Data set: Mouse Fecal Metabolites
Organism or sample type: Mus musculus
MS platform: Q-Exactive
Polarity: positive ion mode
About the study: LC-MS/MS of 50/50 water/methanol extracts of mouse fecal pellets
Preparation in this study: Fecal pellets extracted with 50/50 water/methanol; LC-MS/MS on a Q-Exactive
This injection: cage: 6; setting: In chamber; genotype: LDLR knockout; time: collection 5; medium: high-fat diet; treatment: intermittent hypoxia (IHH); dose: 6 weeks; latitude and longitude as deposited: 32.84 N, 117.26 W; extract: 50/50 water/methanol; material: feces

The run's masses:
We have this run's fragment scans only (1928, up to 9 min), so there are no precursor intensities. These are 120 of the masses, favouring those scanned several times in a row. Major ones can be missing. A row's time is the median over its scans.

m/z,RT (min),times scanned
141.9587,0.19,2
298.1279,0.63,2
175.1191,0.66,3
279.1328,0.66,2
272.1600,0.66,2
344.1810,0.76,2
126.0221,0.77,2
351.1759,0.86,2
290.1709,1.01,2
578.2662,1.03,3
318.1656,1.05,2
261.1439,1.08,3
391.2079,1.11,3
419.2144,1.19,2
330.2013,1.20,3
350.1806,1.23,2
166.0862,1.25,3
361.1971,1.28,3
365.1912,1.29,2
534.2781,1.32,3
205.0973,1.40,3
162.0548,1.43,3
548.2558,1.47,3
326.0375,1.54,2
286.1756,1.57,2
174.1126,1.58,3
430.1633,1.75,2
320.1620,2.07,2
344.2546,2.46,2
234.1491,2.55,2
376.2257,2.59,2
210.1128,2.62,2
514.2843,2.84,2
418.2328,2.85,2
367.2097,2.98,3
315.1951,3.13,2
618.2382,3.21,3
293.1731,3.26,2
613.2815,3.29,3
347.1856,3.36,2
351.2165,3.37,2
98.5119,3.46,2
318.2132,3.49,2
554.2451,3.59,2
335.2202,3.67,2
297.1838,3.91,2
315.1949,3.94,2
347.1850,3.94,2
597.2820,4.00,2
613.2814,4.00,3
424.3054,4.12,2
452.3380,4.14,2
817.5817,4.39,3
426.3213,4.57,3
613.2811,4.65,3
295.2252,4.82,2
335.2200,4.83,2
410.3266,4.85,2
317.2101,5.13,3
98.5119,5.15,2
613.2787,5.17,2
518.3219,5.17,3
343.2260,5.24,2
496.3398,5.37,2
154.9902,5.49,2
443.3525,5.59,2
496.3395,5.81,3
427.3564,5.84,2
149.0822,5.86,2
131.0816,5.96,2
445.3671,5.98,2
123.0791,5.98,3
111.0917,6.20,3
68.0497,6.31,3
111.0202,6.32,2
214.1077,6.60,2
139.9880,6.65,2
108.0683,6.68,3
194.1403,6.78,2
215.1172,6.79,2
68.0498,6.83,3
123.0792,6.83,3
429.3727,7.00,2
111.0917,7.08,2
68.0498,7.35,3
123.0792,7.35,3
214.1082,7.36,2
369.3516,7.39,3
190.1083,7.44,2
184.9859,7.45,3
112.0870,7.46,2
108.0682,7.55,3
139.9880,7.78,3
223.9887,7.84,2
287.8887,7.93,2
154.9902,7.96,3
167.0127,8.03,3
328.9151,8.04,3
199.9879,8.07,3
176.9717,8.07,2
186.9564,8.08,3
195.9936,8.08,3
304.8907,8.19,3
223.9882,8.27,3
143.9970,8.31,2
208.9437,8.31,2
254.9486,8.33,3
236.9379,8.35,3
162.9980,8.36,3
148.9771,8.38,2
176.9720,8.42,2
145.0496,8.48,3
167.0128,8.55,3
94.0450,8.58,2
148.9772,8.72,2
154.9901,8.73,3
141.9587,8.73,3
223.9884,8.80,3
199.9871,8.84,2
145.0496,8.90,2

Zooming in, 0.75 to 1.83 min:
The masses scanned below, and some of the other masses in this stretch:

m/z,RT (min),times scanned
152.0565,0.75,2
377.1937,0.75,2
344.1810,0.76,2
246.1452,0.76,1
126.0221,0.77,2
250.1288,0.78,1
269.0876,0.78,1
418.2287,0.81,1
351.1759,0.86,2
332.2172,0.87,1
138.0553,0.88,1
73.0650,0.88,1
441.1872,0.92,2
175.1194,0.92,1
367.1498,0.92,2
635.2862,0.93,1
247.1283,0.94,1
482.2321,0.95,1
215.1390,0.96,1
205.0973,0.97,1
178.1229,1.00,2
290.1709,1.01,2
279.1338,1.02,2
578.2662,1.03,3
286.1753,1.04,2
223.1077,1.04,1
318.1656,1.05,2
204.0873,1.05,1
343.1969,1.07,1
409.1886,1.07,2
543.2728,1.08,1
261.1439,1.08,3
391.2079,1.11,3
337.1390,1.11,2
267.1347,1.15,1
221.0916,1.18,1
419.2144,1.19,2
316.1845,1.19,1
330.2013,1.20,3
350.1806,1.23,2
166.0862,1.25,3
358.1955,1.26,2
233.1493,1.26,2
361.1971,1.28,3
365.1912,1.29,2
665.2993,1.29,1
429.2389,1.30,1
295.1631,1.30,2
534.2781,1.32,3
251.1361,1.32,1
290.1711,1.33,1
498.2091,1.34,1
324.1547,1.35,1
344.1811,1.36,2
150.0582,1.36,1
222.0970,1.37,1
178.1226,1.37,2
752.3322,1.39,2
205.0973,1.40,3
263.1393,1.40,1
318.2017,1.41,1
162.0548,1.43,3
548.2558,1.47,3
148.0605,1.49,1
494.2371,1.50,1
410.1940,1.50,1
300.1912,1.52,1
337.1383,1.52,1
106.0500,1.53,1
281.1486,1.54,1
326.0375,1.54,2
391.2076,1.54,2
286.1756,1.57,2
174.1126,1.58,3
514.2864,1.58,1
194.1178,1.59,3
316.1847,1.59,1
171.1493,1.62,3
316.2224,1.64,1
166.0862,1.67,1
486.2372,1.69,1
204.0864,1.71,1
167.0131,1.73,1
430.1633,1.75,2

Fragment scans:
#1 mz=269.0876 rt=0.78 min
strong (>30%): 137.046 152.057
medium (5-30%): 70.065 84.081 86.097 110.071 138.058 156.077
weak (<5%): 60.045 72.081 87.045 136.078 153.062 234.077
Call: [M+H]+ of C10H12N4O5; best candidate, uncertain: Inosine, O=c1nc[nH]c2c1ncn2C1OC(CO)C(O)C1O. Class: Purine nucleosides.
Ranked candidates for C10H12N4O5 [M+H]+:
- Inosine, O=c1nc[nH]c2c1ncn2C1OC(CO)C(O)C1O (0.68)
- Allopurinol riboside, OCC1OC(n2ncc3c(O)ncnc32)C(O)C1O (0.04)
- other (0.28)
Peaks:
- 156.077 = C6H10N3O2+
- 137.046 = C5H5N4O+
- 110.071 = C5H8N3+
- 84.081 = C5H10N+
- 70.065 = C4H8N+

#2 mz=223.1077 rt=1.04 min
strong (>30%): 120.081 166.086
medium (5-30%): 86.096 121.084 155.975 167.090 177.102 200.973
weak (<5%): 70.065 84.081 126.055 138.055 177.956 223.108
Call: [M+H]+, C11H14N2O3, NCC(=O)NC(Cc1ccccc1)C(=O)O, Glycyl-L-phenylalanine [level 2] Regioisomers cannot be ruled out by MS2. (Carboxylic acids and derivatives).
Peaks:
- 223.108 = C11H15N2O3+ precursor
- 177.102 = C10H13N2O+ (CH2O2 lost)
- 166.086 = C9H12NO2+ (piece *NC(Cc1ccccc1)C(=O)O)
- 120.081 = C8H10N+ phenylalanine immonium
- 86.096 = C5H12N+
- 84.081 = C5H10N+
- 70.065 = C4H8N+

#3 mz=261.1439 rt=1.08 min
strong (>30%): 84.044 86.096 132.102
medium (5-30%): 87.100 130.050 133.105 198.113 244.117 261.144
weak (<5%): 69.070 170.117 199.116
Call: Level 2: gamma-Glutamylleucine | C11H20N2O5 | [M+H]+ | N(=C(O)CCC(N)C(=O)O)C(CC(C)C)C(=O)O Regioisomers cannot be ruled out by MS2. Belongs to Organic acids and derivatives / Carboxylic acids and derivatives.
Peaks:
- 261.144 = C11H21N2O5+ precursor
- 244.117 = C11H18NO5+ (NH3 lost)
- 198.113 = C10H16NO3+ (CH5NO2 lost)
- 170.117 = C9H16NO2+ (C2H5NO3 lost)
- 132.102 = C6H14NO2+
- 130.050 = C5H8NO3+
- 86.096 = C5H12N+
- 84.044 = C4H6NO+

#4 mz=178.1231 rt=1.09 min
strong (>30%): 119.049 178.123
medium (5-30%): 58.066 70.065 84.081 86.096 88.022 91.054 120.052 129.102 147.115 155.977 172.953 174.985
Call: Ion formula C11H16NO+; adduct and structure open. Class: Benzene and substituted derivatives.
Ranked candidates for C11H16NO [M]+:
- (2-formylphenyl)methyl-trimethylazanium, C[N+](C)(C)Cc1ccccc1C=O (0.28)
- (3-formylphenyl)methyl-trimethylazanium, C[N+](C)(C)Cc1cccc(C=O)c1 (0.22)
- trimethyl(phenacyl)azanium, C[N+](C)(C)CC(=O)c1ccccc1 (0.10)
- other (0.40)
Peaks:
- 178.123 = C11H16NO+ precursor
- 119.049 = C8H7O+ (C3H9N lost)
- 91.054 = C7H7+ (C4H9NO lost)
- 86.096 = C5H12N+ (C6H4O lost)
- 84.081 = C5H10N+ (C6H6O lost)
- 70.065 = C4H8N+
- 58.066 = C3H8N+

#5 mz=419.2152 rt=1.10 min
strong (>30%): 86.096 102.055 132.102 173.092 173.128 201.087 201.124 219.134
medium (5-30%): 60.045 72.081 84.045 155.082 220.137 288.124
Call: Ion C17H31N4O8+, likely [M+H]+ of C17H30N4O8; structure open. Class: Polypeptides.
Peaks:
- 288.124 = C16H18NO4+
- 219.134 = C9H19N2O4+
- 201.124 = C9H17N2O3+
- 201.087 = C8H13N2O4+
- 173.128 = C8H17N2O2+
- 173.092 = C7H13N2O3+
- 155.082 = C7H11N2O2+
- 132.102 = C6H14NO2+
- 102.055 = C4H8NO2+
- 86.096 = C5H12N+
- 84.045 = C4H6NO+
- 72.081 = C4H10N+
- 60.045 = C2H6NO+

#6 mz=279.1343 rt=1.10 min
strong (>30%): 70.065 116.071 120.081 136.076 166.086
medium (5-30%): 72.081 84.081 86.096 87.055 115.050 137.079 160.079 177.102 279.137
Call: C14H18N2O4, [M+H]+: tyrosyl-proline or an isomer (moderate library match). NC(Cc1ccc(O)cc1)C(=O)N1CCCC1C(=O)O. Compound class: Organic acids and derivatives > Carboxylic acids and derivatives.
Peaks:
- 279.137 = C14H19N2O4+ precursor
- 136.076 = C8H10NO+
- 120.081 = C8H10N+
- 116.071 = C5H10NO2+
- 86.096 = C5H12N+
- 84.081 = C5H10N+
- 72.081 = C4H10N+
- 70.065 = C4H8N+

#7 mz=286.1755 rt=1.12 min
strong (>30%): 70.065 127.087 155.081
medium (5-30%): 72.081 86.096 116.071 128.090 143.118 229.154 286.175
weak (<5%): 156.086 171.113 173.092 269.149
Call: Level 3: related to the [M+H]+ ion of diprotin A, CCC(C)C(N)C(=O)N1CCCC1C(=O)NC(C(=O)O)C(C)CC, with -C4H8 (-56.0626 Da). Formula C13H23N3O4, [M+H]+. The formula is firmer than the structure.
Peaks:
- 286.175 = C13H24N3O4+ precursor
- 229.154 = C11H21N2O3+ (C2H3NO lost)
- 173.092 = C7H13N2O3+
- 155.081 = C7H11N2O2+
- 127.087 = C6H11N2O+
- 116.071 = C5H10NO2+
- 86.096 = C5H12N+
- 72.081 = C4H10N+
- 70.065 = C4H8N+

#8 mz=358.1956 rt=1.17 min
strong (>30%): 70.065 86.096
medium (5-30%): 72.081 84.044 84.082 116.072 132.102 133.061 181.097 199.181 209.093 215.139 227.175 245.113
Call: Ion C16H28N3O6+, likely [M+H]+ of C16H27N3O6; structure open. Class: Carboxylic acids and derivatives.
Ranked candidates for C16H27N3O6 [M+H]+:
- Pro-Glu-Ile, CCC(C)C(NC(=O)C(CCC(=O)O)NC(=O)C1CCCN1)C(=O)O (0.12)
- Glu-Ile-Pro, CCC(C)C(NC(=O)C(N)CCC(=O)O)C(=O)N1CCCC1C(=O)O (0.03)
- other (0.85)
Peaks:
- 245.113 = C10H17N2O5+
- 227.175 = C12H23N2O2+
- 215.139 = C10H19N2O3+
- 209.093 = C10H13N2O3+
- 199.181 = C11H23N2O+
- 181.097 = C9H13N2O2+
- 133.061 = C4H9N2O3+
- 132.102 = C6H14NO2+
- 86.096 = C5H12N+
- 84.082 = C5H10N+
- 84.044 = C4H6NO+
- 72.081 = C4H10N+
- 70.065 = C4H8N+

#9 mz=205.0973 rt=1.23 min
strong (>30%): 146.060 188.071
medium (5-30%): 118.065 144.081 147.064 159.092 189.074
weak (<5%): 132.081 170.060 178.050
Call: Level 2: Tryptophan | C11H12N2O2 | [M+H]+ | NC(Cc1c[nH]c2ccccc12)C(=O)O Ambiguous: O=C(O)CNCc1c[nH]c2ccccc12 fits too. Class: Organoheterocyclic compounds / Indoles and derivatives.
Peaks:
- 188.071 = C11H10NO2+ (NH3 lost)
- 170.060 = C11H8NO+ (H2O + NH3 lost)
- 159.092 = C10H11N2+ (CH2O2 lost)
- 146.060 = C9H8NO+ (C2H5NO lost)
- 144.081 = C10H10N+ (CH3NO2 lost)
- 132.081 = C9H10N+ (C2H3NO2 lost)
- 118.065 = C8H8N+ (C3H5NO2 lost)

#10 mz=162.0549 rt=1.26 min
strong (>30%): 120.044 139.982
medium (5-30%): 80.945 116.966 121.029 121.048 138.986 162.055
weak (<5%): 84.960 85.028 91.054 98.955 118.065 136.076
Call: Ion formula C9H8NO2+; adduct and structure open. Possibly formed in the source.
Peaks:
- 162.055 = C9H8NO2+ precursor
- 121.029 = C7H5O2+ (C2H3N lost)
- 120.044 = C7H6NO+ (C2H2O lost)
- 118.065 = C8H8N+ (CO2 lost)

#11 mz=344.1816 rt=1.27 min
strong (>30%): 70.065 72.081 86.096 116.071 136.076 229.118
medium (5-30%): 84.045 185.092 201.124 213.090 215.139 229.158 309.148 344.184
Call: Ion C15H26N3O6+, likely [M+H]+ of C15H25N3O6; structure open. Class: Carboxylic acids and derivatives.
Peaks:
- 344.184 = C15H26N3O6+ precursor
- 229.118 = C10H17N2O4+
- 215.139 = C10H19N2O3+
- 213.090 = C14H13O2+
- 201.124 = C9H17N2O3+
- 185.092 = C8H13N2O3+
- 136.076 = C8H10NO+
- 116.071 = C5H10NO2+
- 86.096 = C5H12N+
- 84.045 = C4H6NO+
- 72.081 = C4H10N+
- 70.065 = C4H8N+

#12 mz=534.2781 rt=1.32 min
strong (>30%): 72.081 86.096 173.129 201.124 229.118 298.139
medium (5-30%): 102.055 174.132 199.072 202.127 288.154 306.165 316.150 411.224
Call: Ion C22H40N5O10+, likely [M+H]+ of C22H39N5O10; structure open.
Ranked candidates for C22H39N5O10 [M+H]+:
- CC(C)CC(NC(=O)C(CO)NC(=O)C(CCC(=O)O)NC(=O)C(N)C(C)C)C(=O)NC(CO)C(=O)O (in silico) (0.06)
- CCC(C)C(NC(=O)C(CO)NC(=O)C(CCC(=O)O)NC(=O)C(N)C(C)C)C(=O)NC(CO)C(=O)O (in silico) (0.04)
- other (0.90)
Peaks:
- 316.150 = C13H22N3O6+
- 306.165 = C12H24N3O6+
- 298.139 = C13H20N3O5+
- 288.154 = C12H22N3O5+
- 229.118 = C10H17N2O4+
- 201.124 = C9H17N2O3+
- 199.072 = C8H11N2O4+
- 173.129 = C8H17N2O2+
- 102.055 = C4H8NO2+
- 86.096 = C5H12N+
- 72.081 = C4H10N+

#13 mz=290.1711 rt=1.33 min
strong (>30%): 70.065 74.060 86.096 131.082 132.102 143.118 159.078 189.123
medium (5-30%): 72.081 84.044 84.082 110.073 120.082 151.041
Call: Ion C12H24N3O5+, likely [M+H]+ of C12H23N3O5; structure open. Class: Carboxylic acids and derivatives.
Ranked candidates for C12H23N3O5 [M+H]+:
- Thr-Gly-Leu, CC(C)CC(NC(=O)CNC(=O)C(N)C(C)O)C(=O)O (0.29)
- Thr-Gly-Ile, CCC(C)C(NC(=O)CNC(=O)C(N)C(C)O)C(=O)O (0.13)
- other (0.58)
Peaks:
- 189.123 = C8H17N2O3+
- 143.118 = C7H15N2O+
- 132.102 = C6H14NO2+
- 131.082 = C5H11N2O2+
- 120.082 = C8H10N+
- 86.096 = C5H12N+
- 84.082 = C5H10N+
- 84.044 = C4H6NO+
- 74.060 = C3H8NO+
- 72.081 = C4H10N+
- 70.065 = C4H8N+

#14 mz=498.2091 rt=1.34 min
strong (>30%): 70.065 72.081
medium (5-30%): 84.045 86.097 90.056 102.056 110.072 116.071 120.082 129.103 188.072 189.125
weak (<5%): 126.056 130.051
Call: Small ions: 120.082 C8H10N+, 116.071 C5H10NO2+, 102.056 C4H8NO2+, 90.056 C3H8NO2+, 86.097 C5H12N+, 84.045 C4H6NO+, 72.081 C4H10N+, 70.065 C4H8N+. Commonly read as 86.097 (leucine or isoleucine immonium), 70.065 (proline immonium), though other structures fit. Formula: undetermined. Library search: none.

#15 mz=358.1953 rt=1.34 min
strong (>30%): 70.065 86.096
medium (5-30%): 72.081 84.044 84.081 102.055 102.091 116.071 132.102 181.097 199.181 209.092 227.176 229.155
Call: Ion C16H28N3O6+, likely [M+H]+ of C16H27N3O6; structure open. Class: Carboxylic acids and derivatives.
Ranked candidates for C16H27N3O6 [M+H]+:
- Pro-Glu-Ile, CCC(C)C(NC(=O)C(CCC(=O)O)NC(=O)C1CCCN1)C(=O)O (0.12)
- Glu-Ile-Pro, CCC(C)C(NC(=O)C(N)CCC(=O)O)C(=O)N1CCCC1C(=O)O (0.03)
- other (0.85)
Peaks:
- 229.155 = C11H21N2O3+
- 227.176 = C12H23N2O2+
- 209.092 = C10H13N2O3+
- 199.181 = C11H23N2O+
- 181.097 = C9H13N2O2+
- 132.102 = C6H14NO2+
- 116.071 = C5H10NO2+
- 102.091 = C5H12NO+
- 102.055 = C4H8NO2+
- 86.096 = C5H12N+
- 84.081 = C5H10N+
- 84.044 = C4H6NO+
- 72.081 = C4H10N+
- 70.065 = C4H8N+

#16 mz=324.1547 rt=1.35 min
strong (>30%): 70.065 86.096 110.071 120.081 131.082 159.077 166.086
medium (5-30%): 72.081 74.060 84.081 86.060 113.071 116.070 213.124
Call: Ion formula C15H22N3O5+; adduct and structure open. Class: Carboxylic acids and derivatives. Possibly formed in the source.
Peaks:
- 213.124 = C10H17N2O3+
- 166.086 = C9H12NO2+
- 159.077 = C6H11N2O3+
- 131.082 = C5H11N2O2+
- 120.081 = C8H10N+
- 116.070 = C5H10NO2+
- 113.071 = C5H9N2O+
- 110.071 = C5H8N3+
- 86.096 = C5H12N+
- 86.060 = C4H8NO+
- 84.081 = C5H10N+
- 74.060 = C3H8NO+
- 72.081 = C4H10N+
- 70.065 = C4H8N+

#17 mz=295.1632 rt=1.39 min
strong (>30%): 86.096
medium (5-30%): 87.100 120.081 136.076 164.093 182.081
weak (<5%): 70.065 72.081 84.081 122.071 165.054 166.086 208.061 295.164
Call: Ion C15H23N2O4+, likely [M+H]+ of C15H22N2O4; structure open.
Peaks:
- 295.164 = C15H23N2O4+ precursor
- 182.081 = C9H12NO3+
- 165.054 = C9H9O3+
- 164.093 = C6H14NO4+
- 136.076 = C8H10NO+
- 120.081 = C8H10N+
- 86.096 = C5H12N+
- 84.081 = C5H10N+
- 72.081 = C4H10N+

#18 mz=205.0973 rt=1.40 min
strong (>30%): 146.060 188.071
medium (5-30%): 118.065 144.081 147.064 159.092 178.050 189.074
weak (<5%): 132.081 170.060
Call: Level 2: Tryptophan | C11H12N2O2 | [M+H]+ | NC(Cc1c[nH]c2ccccc12)C(=O)O The spectrum does not separate it from O=C(O)CNCc1c[nH]c2ccccc12. Compound class: Organoheterocyclic compounds / Indoles and derivatives.
Peaks:
- 188.071 = C11H10NO2+ (NH3 lost)
- 170.060 = C11H8NO+ (H2O + NH3 lost)
- 159.092 = C10H11N2+ (CH2O2 lost)
- 146.060 = C9H8NO+ (C2H5NO lost)
- 144.081 = C10H10N+ (CH3NO2 lost)
- 132.081 = C9H10N+ (C2H3NO2 lost)
- 118.065 = C8H8N+ (C3H5NO2 lost)

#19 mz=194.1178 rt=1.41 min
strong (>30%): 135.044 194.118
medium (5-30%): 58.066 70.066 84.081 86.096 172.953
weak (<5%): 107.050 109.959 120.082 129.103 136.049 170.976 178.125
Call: Ion C11H16NO2+, likely [M+H]+ of C11H15NO2; structure open.
Ranked candidates for C11H15NO2 [M+H]+:
- Butyl 4-aminobenzoate, CCCCOC(=O)c1ccc(N)cc1 (0.38)
- other (0.62)
Peaks:
- 194.118 = C11H16NO2+ precursor
- 135.044 = C8H7O2+ (C3H9N lost)
- 120.082 = C8H10N+ (C3H6O2 lost)
- 107.050 = C7H7O+ (C4H9NO lost)
- 86.096 = C5H12N+
- 84.081 = C5H10N+
- 70.066 = C4H8N+
- 58.066 = C3H8N+

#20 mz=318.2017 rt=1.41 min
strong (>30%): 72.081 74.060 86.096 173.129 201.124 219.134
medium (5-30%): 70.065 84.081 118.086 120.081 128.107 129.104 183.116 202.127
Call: Ion C14H28N3O5+, likely [M+H]+ of C14H27N3O5; structure open.
Ranked candidates for C14H27N3O5 [M+H]+:
- Val-Thr-Val, CC(C)C(N)C(=O)NC(C(=O)NC(C(=O)O)C(C)C)C(C)O (0.26)
- other (0.74)
Peaks:
- 219.134 = C9H19N2O4+ (C5H9NO lost)
- 201.124 = C9H17N2O3+
- 173.129 = C8H17N2O2+
- 128.107 = C7H14NO+
- 120.081 = C8H10N+
- 118.086 = C5H12NO2+
- 86.096 = C5H12N+
- 84.081 = C5H10N+
- 74.060 = C3H8NO+
- 72.081 = C4H10N+
- 70.065 = C4H8N+

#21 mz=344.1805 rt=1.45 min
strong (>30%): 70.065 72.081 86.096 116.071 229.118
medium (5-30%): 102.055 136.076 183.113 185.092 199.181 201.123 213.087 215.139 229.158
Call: Ion C15H26N3O6+, likely [M+H]+ of C15H25N3O6; structure open.
Peaks:
- 229.118 = C10H17N2O4+
- 215.139 = C10H19N2O3+
- 213.087 = C9H13N2O4+
- 201.123 = C9H17N2O3+
- 199.181 = C11H23N2O+
- 185.092 = C8H13N2O3+
- 183.113 = C9H15N2O2+
- 136.076 = C8H10NO+
- 116.071 = C5H10NO2+
- 102.055 = C4H8NO2+
- 86.096 = C5H12N+
- 72.081 = C4H10N+
- 70.065 = C4H8N+

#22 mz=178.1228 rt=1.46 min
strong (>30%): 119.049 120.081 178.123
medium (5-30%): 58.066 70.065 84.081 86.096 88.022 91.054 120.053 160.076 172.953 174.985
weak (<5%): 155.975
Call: Ion formula C11H16NO+; adduct and structure open.
Ranked candidates for C11H16NO [M]+:
- trimethyl(phenacyl)azanium, C[N+](C)(C)CC(=O)c1ccccc1 (0.39)
- other (0.61)
Peaks:
- 178.123 = C11H16NO+ precursor
- 120.081 = C8H10N+ (C3H6O lost)
- 119.049 = C8H7O+ (C3H9N lost)
- 91.054 = C7H7+ (C4H9NO lost)
- 86.096 = C5H12N+ (C6H4O lost)
- 84.081 = C5H10N+ (C6H6O lost)
- 70.065 = C4H8N+
- 58.066 = C3H8N+

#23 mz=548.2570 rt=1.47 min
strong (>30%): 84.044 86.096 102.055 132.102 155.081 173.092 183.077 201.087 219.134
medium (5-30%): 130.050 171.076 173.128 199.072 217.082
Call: Ion C22H38N5O11+, likely [M+H]+ of C22H37N5O11; structure open. Class: Polypeptides.
Ranked candidates for C22H37N5O11 [M+H]+:
- CC(C)CC(NC(=O)C(CO)NC(=O)C(CCC(=O)O)NC(=O)C(C)NC(=O)C(N)CCC(=O)O)C(=O)O (in silico) (0.15)
- other (0.85)
Peaks:
- 219.134 = C9H19N2O4+
- 217.082 = C8H13N2O5+
- 201.087 = C8H13N2O4+
- 199.072 = C8H11N2O4+
- 183.077 = C8H11N2O3+
- 173.128 = C8H17N2O2+
- 173.092 = C7H13N2O3+
- 171.076 = C7H11N2O3+
- 155.081 = C7H11N2O2+
- 132.102 = C6H14NO2+
- 130.050 = C5H8NO3+
- 102.055 = C4H8NO2+
- 86.096 = C5H12N+
- 84.044 = C4H6NO+

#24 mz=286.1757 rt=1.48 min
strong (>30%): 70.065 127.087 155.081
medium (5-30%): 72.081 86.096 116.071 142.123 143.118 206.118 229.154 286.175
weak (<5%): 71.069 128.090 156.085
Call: Ion C13H24N3O4+, likely [M+H]+ of C13H23N3O4; structure open.
Ranked candidates for C13H23N3O4 [M+H]+:
- Gly-Pro-Ile, CCC(C)C(NC(=O)C1CCCN1C(=O)CN)C(=O)O (0.16)
- Gly-Pro-Leu, CC(C)CC(NC(=O)C1CCCN1C(=O)CN)C(=O)O (0.10)
- other (0.74)
Peaks:
- 286.175 = C13H24N3O4+ precursor
- 229.154 = C11H21N2O3+ (C2H3NO lost)
- 206.118 = C12H16NO2+
- 155.081 = C7H11N2O2+
- 143.118 = C7H15N2O+
- 142.123 = C8H16NO+
- 127.087 = C6H11N2O+
- 116.071 = C5H10NO2+
- 86.096 = C5H12N+
- 72.081 = C4H10N+
- 70.065 = C4H8N+

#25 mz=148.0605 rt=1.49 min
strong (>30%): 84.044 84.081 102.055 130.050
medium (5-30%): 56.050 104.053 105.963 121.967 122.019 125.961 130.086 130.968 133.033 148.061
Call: [M+H]+ of C5H9NO4: glutamic acid, NC(CCC(=O)O)C(=O)O. Class: Carboxylic acids and derivatives.
Ranked candidates for C5H9NO4 [M+H]+:
- glutamic acid, NC(CCC(=O)O)C(=O)O (0.95)
- other (0.05)
Peaks:
- 148.061 = C5H10NO4+ precursor
- 130.050 = C5H8NO3+ (H2O lost)
- 102.055 = C4H8NO2+ (CH2O2 lost)
- 84.044 = C4H6NO+ (CH2O2 + H2O lost)
- 56.050 = C3H6N+ (C2H4O4 lost)

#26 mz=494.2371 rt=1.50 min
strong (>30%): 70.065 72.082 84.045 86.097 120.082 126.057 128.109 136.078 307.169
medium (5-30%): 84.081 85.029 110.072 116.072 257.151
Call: Small ions: 116.072 C5H10NO2+, 86.097 C5H12N+, 85.029 C4H5O2+, 84.081 C5H10N+, 84.045 C4H6NO+, 72.082 C4H10N+, 70.065 C4H8N+. Commonly read as 86.097 (leucine or isoleucine immonium), 84.081 (lysine or pipecolate immonium), 84.045 (glutamate or glutamine fragment), though other structures fit. Formula: undetermined. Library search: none.

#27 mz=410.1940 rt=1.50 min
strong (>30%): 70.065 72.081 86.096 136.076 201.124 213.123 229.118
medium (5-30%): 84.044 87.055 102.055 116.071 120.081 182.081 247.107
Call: Ion C19H28N3O7+, likely [M+H]+ of C19H27N3O7; structure open. Class: Polypeptides.
Ranked candidates for C19H27N3O7 [M+H]+:
- Val-Glu-Tyr, CC(C)C(N)C(=O)NC(CCC(=O)O)C(=O)NC(Cc1ccc(O)cc1)C(=O)O (0.48)
- Glu-Val-Tyr, CC(C)C(NC(=O)C(N)CCC(=O)O)C(=O)NC(Cc1ccc(O)cc1)C(=O)O (0.08)
- other (0.44)
Peaks:
- 247.107 = C13H15N2O3+
- 229.118 = C10H17N2O4+
- 213.123 = C10H17N2O3+
- 201.124 = C9H17N2O3+
- 182.081 = C9H12NO3+
- 136.076 = C8H10NO+
- 120.081 = C8H10N+
- 116.071 = C5H10NO2+
- 102.055 = C4H8NO2+
- 87.055 = C3H7N2O+
- 86.096 = C5H12N+
- 84.044 = C4H6NO+
- 72.081 = C4H10N+
- 70.065 = C4H8N+

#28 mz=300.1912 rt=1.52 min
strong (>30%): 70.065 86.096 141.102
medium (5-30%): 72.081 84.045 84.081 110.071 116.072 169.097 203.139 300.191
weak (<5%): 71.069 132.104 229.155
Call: Ion C14H26N3O4+, likely [M+H]+ of C14H25N3O4; structure open. Class: Carboxylic acids and derivatives.
Ranked candidates for C14H25N3O4 [M+H]+:
- Ala-Ile-Pro, CCC(C)C(NC(=O)C(C)N)C(=O)N1CCCC1C(=O)O (0.20)
- Ala-Leu-Pro, CC(C)CC(NC(=O)C(C)N)C(=O)N1CCCC1C(=O)O (0.07)
- other (0.73)
Peaks:
- 300.191 = C14H26N3O4+ precursor
- 229.155 = C11H21N2O3+ (C3H5NO lost)
- 203.139 = C9H19N2O3+ (C5H7NO lost)
- 169.097 = C8H13N2O2+
- 141.102 = C7H13N2O+
- 110.071 = C5H8N3+
- 86.096 = C5H12N+
- 84.081 = C5H10N+
- 84.045 = C4H6NO+
- 72.081 = C4H10N+
- 70.065 = C4H8N+

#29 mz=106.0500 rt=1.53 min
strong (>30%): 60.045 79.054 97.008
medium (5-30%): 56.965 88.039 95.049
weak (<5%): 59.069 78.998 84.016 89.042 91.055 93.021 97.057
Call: Tentative composition C3H8NO3+. Possibly formed in the source.
Peaks:
- 88.039 = C3H6NO2+ (H2O lost)
- 60.045 = C2H6NO+ (CH2O2 lost)

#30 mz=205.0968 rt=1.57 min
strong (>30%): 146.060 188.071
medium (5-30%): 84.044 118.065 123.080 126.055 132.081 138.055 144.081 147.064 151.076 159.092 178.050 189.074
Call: Formula C11H12N2O2, ion [M+H]+. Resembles Tryptophan (NC(Cc1c[nH]c2ccccc12)C(=O)O) but not peak for peak; possibly an isomer. The isomer O=C(O)CNCc1c[nH]c2ccccc12 fits about as well. Class: Indoles and derivatives.
Peaks:
- 188.071 = C11H10NO2+ (NH3 lost)
- 159.092 = C10H11N2+ (CH2O2 lost)
- 146.060 = C9H8NO+ (C2H5NO lost)
- 144.081 = C10H10N+ (CH3NO2 lost)
- 132.081 = C9H10N+ (C2H3NO2 lost)
- 118.065 = C8H8N+ (C3H5NO2 lost)

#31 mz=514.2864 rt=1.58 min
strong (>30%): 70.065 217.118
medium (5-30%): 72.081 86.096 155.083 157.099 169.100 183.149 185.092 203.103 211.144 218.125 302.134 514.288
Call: Ion C23H40N5O8+, likely [M+H]+ of C23H39N5O8; structure open. Class: Polypeptides.
Ranked candidates for C23H39N5O8 [M+H]+:
- CC(C)CC(N)C(=O)N1CCCC1C(=O)NC(CO)C(=O)N1CCCC1C(=O)NC(C(=O)O)C(C)O (in silico) (0.06)
- CCC(C)C(N)C(=O)N1CCCC1C(=O)NC(CO)C(=O)N1CCCC1C(=O)NC(C(=O)O)C(C)O (in silico) (0.05)
- other (0.89)
Peaks:
- 514.288 = C23H40N5O8+ precursor
- 302.134 = C12H20N3O6+
- 218.125 = C7H16N5O3+
- 217.118 = C9H17N2O4+
- 211.144 = C11H19N2O2+
- 203.103 = C8H15N2O4+
- 185.092 = C8H13N2O3+
- 183.149 = C10H19N2O+
- 86.096 = C5H12N+
- 72.081 = C4H10N+
- 70.065 = C4H8N+

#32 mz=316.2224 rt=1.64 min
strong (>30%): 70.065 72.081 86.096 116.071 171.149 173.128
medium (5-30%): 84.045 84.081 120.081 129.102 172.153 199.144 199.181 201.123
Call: Ion C15H30N3O4+, likely [M+H]+ of C15H29N3O4; structure open.
Peaks:
- 201.123 = C9H17N2O3+
- 199.181 = C11H23N2O+
- 199.144 = C10H19N2O2+
- 173.128 = C8H17N2O2+
- 171.149 = C9H19N2O+
- 129.102 = C6H13N2O+
- 120.081 = C8H10N+
- 116.071 = C5H10NO2+
- 86.096 = C5H12N+
- 84.081 = C5H10N+
- 84.045 = C4H6NO+
- 72.081 = C4H10N+
- 70.065 = C4H8N+

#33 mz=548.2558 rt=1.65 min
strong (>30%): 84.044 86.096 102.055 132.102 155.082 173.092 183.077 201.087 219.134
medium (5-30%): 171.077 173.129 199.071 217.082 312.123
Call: Ion C22H38N5O11+, likely [M+H]+ of C22H37N5O11; structure open. Class: Polypeptides.
Ranked candidates for C22H37N5O11 [M+H]+:
- CC(C)CC(NC(=O)C(CO)NC(=O)C(CCC(=O)O)NC(=O)C(C)NC(=O)C(N)CCC(=O)O)C(=O)O (in silico) (0.15)
- other (0.85)
Peaks:
- 219.134 = C9H19N2O4+
- 217.082 = C8H13N2O5+
- 201.087 = C8H13N2O4+
- 199.071 = C8H11N2O4+
- 183.077 = C8H11N2O3+
- 173.129 = C8H17N2O2+
- 173.092 = C7H13N2O3+
- 171.077 = C7H11N2O3+
- 155.082 = C7H11N2O2+
- 132.102 = C6H14NO2+
- 102.055 = C4H8NO2+
- 86.096 = C5H12N+
- 84.044 = C4H6NO+

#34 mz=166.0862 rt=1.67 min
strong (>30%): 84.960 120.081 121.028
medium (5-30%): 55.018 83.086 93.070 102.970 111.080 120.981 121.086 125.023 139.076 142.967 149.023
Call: Ion C9H12NO2+, likely [M+H]+ of C9H11NO2; structure open.
Ranked candidates for C9H8O2 [M+NH4]+:
- Cinnamic acid, O=C(O)C=Cc1ccccc1 (0.11)
- other (0.89)
Peaks:
- 139.076 = C8H11O2+ (HCN lost)
- 121.028 = C7H5O2+ (C2H7N lost)
- 120.081 = C8H10N+ (CH2O2 lost)
- 111.080 = C7H11O+ (C2HNO lost)
- 93.070 = C7H9+ (C2H3NO2 lost)
- 83.086 = C6H11+ (C3HNO2 lost)
- 55.018 = C3H3O+

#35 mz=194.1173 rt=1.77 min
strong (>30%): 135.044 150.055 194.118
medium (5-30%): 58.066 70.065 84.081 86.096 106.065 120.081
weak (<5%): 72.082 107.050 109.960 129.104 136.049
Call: Ion formula C11H16NO2+; adduct and structure open.
Ranked candidates for C11H15NO2 [M+H]+:
- 2-phenyl-2-(propylamino)acetic acid, CCCNC(C(=O)O)c1ccccc1 (0.10)
- other (0.90)
Peaks:
- 194.118 = C11H16NO2+ precursor
- 150.055 = C8H8NO2+ (C3H8 lost)
- 135.044 = C8H7O2+ (C3H9N lost)
- 120.081 = C8H10N+ (C3H6O2 lost)
- 107.050 = C7H7O+ (C4H9NO lost)
- 106.065 = C7H8N+ (C4H8O2 lost)
- 86.096 = C5H12N+
- 84.081 = C5H10N+
- 72.082 = C4H10N+
- 70.065 = C4H8N+
- 58.066 = C3H8N+

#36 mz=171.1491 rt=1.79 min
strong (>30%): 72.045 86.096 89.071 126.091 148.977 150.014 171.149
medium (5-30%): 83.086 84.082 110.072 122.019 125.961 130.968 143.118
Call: Ion C9H19N2O+, likely [M+H]+ of C9H18N2O; structure open.
Peaks:
- 171.149 = C9H19N2O+ precursor
- 143.118 = C7H15N2O+ (C2H4 lost)
- 126.091 = C7H12NO+ (C2H7N lost)
- 89.071 = C3H9N2O+ (C6H10 lost)
- 86.096 = C5H12N+ (C4H7NO lost)
- 84.082 = C5H10N+ (C4H9NO lost)
- 83.086 = C6H11+ (C3H8N2O lost)
- 72.045 = C3H6NO+ (C6H13N lost)

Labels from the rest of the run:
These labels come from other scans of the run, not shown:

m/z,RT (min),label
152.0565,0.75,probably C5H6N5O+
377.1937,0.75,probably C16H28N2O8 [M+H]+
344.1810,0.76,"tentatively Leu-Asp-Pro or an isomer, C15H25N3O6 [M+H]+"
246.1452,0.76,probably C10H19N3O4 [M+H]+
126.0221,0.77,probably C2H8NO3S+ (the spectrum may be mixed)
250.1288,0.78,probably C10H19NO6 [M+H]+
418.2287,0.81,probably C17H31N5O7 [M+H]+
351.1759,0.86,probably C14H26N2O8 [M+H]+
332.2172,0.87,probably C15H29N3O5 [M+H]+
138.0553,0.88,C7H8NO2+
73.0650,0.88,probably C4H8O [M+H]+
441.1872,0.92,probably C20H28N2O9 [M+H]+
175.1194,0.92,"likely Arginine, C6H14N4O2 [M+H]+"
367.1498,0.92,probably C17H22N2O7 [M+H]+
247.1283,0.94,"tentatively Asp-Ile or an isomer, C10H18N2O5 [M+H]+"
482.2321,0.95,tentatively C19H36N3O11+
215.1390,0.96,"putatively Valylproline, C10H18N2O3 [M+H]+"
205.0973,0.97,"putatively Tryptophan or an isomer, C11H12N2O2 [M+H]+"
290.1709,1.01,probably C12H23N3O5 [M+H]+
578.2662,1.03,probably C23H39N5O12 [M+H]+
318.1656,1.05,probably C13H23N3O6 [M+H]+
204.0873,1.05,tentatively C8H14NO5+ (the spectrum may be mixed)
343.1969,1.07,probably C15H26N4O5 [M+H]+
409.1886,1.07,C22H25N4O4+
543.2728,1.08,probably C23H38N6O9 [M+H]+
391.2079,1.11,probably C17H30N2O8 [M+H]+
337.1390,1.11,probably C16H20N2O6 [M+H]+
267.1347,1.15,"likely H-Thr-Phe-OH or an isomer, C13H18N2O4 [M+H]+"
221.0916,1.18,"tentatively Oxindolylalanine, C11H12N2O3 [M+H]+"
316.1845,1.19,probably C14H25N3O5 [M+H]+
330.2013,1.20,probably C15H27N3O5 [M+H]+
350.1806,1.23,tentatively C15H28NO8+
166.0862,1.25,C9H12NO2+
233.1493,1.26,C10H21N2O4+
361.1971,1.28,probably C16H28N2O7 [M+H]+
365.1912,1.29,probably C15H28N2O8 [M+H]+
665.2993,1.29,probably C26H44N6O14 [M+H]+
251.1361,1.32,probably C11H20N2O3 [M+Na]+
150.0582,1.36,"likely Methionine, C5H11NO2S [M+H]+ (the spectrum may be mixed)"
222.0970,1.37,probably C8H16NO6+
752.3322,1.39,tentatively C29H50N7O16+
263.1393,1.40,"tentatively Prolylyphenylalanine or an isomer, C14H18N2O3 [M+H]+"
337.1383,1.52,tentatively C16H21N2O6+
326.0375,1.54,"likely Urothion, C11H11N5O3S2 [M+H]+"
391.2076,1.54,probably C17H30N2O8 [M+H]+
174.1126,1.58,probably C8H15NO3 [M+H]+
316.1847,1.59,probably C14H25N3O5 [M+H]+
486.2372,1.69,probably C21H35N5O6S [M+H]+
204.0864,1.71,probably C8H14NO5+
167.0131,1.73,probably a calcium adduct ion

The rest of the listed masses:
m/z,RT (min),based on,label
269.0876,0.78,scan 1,"tentatively Inosine, C10H12N4O5 [M+H]+"
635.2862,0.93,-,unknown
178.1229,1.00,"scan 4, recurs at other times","C11H16NO+ (perhaps background, or a peak's tail)"
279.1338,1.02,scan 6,"tentatively tyrosyl-proline or an isomer, C14H18N2O4 [M+H]+"
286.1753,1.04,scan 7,probably C13H23N3O4 [M+H]+
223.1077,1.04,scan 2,"putatively Glycyl-L-phenylalanine, C11H14N2O3 [M+H]+"
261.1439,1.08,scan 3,"putatively gamma-Glutamylleucine or an isomer, C11H20N2O5 [M+H]+"
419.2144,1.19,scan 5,probably C17H30N4O8 [M+H]+
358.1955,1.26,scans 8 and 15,probably C16H27N3O6 [M+H]+
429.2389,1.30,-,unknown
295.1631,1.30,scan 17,probably C15H22N2O4 [M+H]+
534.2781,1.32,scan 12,probably C22H39N5O10 [M+H]+
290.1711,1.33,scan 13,probably C12H23N3O5 [M+H]+
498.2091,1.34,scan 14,unknown
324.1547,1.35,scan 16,C15H22N3O5+
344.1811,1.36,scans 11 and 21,probably C15H25N3O6 [M+H]+
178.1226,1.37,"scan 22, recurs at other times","C11H16NO+ (perhaps background, or a peak's tail)"
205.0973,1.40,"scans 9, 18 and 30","putatively Tryptophan or an isomer, C11H12N2O2 [M+H]+"
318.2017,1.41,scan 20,probably C14H27N3O5 [M+H]+
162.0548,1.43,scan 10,C9H8NO2+
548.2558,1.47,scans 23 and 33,probably C22H37N5O11 [M+H]+
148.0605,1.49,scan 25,"glutamic acid, C5H9NO4 [M+H]+"
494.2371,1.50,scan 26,unknown
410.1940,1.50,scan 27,probably C19H27N3O7 [M+H]+
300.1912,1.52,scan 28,probably C14H25N3O4 [M+H]+
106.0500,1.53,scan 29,tentatively C3H8NO3+
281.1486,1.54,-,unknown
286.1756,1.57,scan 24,probably C13H23N3O4 [M+H]+
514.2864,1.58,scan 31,probably C23H39N5O8 [M+H]+
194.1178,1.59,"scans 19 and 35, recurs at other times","probably C11H15NO2 [M+H]+ (perhaps background, or a peak's tail)"
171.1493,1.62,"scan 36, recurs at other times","probably C9H18N2O [M+H]+ (perhaps background, or a peak's tail)"
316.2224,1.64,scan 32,probably C15H29N3O4 [M+H]+
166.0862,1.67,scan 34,probably C9H11NO2 [M+H]+
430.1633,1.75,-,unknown